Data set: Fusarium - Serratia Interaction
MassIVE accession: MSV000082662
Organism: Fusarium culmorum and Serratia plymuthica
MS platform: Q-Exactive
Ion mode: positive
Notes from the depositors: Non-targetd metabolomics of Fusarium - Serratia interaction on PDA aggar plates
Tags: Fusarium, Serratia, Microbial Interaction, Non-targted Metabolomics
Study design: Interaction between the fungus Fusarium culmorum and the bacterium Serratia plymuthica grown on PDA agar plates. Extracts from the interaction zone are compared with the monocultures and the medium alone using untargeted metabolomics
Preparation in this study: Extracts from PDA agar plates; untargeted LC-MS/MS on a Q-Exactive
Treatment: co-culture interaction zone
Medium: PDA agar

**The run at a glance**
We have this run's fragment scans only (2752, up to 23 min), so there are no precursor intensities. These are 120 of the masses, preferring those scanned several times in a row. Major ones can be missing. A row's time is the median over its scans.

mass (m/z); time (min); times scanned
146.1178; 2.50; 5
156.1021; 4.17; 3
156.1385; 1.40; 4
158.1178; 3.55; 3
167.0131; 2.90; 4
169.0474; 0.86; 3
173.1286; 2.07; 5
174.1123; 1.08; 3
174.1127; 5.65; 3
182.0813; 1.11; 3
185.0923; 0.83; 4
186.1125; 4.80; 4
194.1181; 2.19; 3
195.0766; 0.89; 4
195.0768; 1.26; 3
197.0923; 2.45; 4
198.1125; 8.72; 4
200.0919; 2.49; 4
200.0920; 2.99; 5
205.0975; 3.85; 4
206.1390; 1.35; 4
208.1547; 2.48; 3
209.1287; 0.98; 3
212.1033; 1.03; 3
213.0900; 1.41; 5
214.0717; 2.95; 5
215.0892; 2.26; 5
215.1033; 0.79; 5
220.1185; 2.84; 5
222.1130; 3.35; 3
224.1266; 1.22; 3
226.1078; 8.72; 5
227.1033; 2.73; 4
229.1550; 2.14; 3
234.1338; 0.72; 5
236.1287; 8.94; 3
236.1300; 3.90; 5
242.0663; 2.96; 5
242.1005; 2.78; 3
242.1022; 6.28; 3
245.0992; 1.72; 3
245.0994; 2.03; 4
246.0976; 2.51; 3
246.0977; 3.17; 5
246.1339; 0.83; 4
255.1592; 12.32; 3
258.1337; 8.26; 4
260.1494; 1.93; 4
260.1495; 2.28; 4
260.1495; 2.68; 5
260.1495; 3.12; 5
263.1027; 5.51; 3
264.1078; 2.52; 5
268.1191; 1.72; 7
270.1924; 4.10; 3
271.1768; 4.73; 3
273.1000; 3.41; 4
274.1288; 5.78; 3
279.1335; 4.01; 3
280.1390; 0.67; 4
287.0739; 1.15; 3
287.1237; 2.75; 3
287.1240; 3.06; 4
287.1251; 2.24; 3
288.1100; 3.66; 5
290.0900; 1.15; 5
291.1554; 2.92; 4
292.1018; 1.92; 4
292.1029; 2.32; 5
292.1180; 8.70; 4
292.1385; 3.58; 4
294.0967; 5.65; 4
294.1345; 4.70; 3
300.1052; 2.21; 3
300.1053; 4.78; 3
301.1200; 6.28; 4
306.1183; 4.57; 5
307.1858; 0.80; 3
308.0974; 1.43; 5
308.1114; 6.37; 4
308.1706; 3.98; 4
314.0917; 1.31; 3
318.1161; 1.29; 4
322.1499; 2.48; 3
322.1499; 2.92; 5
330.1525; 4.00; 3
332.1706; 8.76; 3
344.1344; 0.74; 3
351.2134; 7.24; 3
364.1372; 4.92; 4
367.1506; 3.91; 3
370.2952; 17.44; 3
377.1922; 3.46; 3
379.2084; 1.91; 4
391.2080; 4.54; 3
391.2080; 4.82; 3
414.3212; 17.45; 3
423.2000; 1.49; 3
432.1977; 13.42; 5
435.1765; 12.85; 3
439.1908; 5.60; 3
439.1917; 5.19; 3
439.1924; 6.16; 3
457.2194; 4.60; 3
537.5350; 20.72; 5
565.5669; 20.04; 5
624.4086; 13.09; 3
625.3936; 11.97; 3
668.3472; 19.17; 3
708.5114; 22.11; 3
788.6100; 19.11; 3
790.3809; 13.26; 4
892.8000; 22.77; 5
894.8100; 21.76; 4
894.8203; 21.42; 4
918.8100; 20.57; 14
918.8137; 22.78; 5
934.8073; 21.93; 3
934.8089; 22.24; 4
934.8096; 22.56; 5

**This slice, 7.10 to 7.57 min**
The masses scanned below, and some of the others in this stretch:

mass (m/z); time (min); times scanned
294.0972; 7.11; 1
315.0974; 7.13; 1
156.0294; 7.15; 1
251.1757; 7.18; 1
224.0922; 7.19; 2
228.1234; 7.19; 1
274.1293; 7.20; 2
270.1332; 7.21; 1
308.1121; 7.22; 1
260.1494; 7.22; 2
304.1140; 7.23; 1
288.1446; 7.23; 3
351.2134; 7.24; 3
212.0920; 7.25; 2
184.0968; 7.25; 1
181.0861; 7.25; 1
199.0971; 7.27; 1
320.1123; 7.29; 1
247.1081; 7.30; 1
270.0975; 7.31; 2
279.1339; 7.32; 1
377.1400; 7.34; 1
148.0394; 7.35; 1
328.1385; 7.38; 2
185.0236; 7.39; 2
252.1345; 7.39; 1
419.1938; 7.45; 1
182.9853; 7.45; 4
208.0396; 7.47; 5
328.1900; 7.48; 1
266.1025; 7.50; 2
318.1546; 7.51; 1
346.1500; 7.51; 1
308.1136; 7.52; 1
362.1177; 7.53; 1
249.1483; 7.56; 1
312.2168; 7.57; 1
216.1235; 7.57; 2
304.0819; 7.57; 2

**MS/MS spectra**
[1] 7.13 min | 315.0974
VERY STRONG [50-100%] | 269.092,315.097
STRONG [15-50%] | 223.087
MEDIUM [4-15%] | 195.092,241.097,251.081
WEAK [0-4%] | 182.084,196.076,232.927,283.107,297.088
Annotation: Likely formula C16H14N2O5 ([M+H]+, ion C16H15N2O5+).

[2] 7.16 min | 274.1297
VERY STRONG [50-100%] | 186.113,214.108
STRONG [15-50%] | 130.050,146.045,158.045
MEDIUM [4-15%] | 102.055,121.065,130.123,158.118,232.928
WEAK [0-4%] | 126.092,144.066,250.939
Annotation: Likely formula C12H19NO6 ([M+H]+, ion C12H20NO6+).

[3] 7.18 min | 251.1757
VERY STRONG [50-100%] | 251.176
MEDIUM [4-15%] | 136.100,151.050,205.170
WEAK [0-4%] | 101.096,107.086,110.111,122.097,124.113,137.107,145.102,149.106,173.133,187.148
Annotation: Likely formula C14H22N2O2 ([M+H]+, ion C14H23N2O2+). Class: Carboxylic acids and derivatives.

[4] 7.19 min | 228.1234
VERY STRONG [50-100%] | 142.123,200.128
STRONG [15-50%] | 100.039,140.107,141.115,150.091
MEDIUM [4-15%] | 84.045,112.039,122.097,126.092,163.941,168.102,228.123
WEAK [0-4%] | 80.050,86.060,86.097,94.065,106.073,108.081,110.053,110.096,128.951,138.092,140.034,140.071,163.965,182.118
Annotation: Ion formula C11H18NO4+; adduct and structure open.

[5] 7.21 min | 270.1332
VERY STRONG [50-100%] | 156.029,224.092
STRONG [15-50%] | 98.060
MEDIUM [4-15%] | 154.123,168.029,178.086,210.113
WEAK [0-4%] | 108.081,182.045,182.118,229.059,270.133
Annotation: Ion formula probably C13H20NO5+.

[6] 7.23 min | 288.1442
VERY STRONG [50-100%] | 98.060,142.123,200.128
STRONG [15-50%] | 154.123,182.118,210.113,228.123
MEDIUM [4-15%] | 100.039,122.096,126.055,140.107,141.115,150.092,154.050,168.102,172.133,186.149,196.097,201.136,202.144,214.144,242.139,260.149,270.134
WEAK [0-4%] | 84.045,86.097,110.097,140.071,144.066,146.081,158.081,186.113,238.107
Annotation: Ion formula C13H22NO6+; adduct and structure open.

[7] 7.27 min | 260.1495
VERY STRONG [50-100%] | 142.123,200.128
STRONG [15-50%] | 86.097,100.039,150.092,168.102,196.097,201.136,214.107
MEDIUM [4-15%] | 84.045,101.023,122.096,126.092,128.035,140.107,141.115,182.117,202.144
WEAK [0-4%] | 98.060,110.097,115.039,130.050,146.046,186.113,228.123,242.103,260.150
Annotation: Likely formula C12H21NO5 ([M+H]+, ion C12H22NO5+).

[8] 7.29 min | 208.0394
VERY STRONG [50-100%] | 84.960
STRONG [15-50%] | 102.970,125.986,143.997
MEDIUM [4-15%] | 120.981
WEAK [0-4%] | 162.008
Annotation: Likely calcium adduct ion: CaC7H10N3O2+.

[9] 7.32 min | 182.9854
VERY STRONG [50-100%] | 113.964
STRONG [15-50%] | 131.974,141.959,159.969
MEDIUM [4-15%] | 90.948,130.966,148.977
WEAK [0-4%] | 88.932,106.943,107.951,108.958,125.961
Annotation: Reads as inorganic or metal-containing ion.

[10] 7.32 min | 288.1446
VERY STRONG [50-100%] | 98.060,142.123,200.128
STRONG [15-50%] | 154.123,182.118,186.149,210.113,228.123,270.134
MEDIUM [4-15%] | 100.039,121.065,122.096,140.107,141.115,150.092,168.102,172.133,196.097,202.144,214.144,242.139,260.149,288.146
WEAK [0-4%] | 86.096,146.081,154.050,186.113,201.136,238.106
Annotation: Likely formula C13H21NO6 ([M+H]+, ion C13H22NO6+).

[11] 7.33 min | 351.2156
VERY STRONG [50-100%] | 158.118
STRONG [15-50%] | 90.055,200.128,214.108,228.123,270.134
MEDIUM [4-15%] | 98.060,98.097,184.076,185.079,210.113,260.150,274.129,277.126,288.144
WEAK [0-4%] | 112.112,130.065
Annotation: Low-mass fragments fit 158.118 C8H16NO2+, 90.055 C3H8NO2+.

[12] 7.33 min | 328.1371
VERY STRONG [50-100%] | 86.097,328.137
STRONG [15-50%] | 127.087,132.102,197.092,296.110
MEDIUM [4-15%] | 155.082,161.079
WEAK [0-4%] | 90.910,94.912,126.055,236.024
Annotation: Ion formula C13H23NNaO7+; adduct and structure open. This ion alone may not settle the call.

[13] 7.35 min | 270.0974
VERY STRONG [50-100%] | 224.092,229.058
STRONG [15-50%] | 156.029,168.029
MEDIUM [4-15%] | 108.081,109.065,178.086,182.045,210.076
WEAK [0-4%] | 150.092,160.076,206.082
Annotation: Likely formula C12H15NO6 ([M+H]+, ion C12H16NO6+).
Chance of each structure for C12H15NO6 [M+H]+:
CC(C)CC(NC(=O)c1ccc(C(=O)O)o1)C(=O)O (in silico), p=0.09
CC(C)CC(C(=O)O)N1C(=O)C=C(C(=O)O)CC1=O, p=0.07
CC(C)CC(NC(=O)c1cc(=O)c(O)co1)C(=O)O (in silico), p=0.07
other, p=0.77

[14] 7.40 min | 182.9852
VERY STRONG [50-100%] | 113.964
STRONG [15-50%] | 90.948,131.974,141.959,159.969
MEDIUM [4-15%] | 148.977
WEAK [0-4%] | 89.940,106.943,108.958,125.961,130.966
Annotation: Reads as inorganic or metal-containing ion.

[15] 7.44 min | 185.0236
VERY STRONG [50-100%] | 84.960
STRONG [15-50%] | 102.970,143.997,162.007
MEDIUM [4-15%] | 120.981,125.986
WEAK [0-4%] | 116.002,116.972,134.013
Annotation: Likely calcium adduct ion: CaC5H9N2O3+.

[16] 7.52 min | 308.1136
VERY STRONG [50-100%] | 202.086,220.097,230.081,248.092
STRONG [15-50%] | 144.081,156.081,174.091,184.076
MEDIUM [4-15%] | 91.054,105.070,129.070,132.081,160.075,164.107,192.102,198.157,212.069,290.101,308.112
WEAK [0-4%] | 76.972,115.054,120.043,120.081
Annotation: Best formula C15H17NO6 as [M+H]+; not identified further.

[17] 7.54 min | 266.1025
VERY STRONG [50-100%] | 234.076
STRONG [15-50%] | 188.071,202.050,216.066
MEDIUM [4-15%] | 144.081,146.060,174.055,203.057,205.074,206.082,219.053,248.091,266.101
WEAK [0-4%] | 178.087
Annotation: Likely formula C13H15NO5 ([M+H]+, ion C13H16NO5+).

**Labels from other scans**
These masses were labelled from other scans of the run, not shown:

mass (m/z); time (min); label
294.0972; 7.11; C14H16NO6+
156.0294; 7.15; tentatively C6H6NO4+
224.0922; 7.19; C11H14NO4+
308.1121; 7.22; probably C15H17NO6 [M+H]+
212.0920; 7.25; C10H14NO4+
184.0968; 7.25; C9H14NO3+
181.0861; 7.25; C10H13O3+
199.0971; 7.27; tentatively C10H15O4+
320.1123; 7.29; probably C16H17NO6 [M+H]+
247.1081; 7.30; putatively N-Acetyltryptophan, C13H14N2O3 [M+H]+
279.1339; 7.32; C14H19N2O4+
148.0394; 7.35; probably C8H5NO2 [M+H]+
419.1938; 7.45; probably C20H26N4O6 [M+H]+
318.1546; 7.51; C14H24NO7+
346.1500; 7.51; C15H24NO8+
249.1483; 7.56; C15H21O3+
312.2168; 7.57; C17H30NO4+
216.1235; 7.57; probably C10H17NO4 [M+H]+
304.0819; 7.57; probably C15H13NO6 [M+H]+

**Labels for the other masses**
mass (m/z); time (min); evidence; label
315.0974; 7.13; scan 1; probably C16H14N2O5 [M+H]+
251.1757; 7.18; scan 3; probably C14H22N2O2 [M+H]+
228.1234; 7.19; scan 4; C11H18NO4+
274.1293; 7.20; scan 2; probably C12H19NO6 [M+H]+
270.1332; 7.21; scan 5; tentatively C13H20NO5+
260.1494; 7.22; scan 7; probably C12H21NO5 [M+H]+
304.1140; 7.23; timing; probably [M+2Na-H]+ of the molecule that gives 260.1494 (C12H21NO5)
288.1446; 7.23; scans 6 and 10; probably C13H21NO6 [M+H]+
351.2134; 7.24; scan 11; unassigned
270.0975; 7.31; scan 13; probably C12H15NO6 [M+H]+
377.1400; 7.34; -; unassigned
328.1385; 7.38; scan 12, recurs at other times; probably C13H23NNaO7+ (perhaps background, or a peak's tail)
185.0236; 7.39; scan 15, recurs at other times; probably a calcium adduct ion (perhaps background, or a peak's tail)
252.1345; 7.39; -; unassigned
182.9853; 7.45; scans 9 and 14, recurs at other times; probably an inorganic or metal-containing ion (perhaps background, or a peak's tail)
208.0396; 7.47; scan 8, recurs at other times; probably a calcium adduct ion (perhaps background, or a peak's tail)
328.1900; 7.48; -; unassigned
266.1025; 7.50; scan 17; probably C13H15NO5 [M+H]+
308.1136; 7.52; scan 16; probably C15H17NO6 [M+H]+
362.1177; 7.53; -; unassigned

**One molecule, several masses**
- At 7.22 min, 2 masses probably come from one molecule, C12H21NO5: 260.1494 [M+H]+ and 304.1140 [M+2Na-H]+.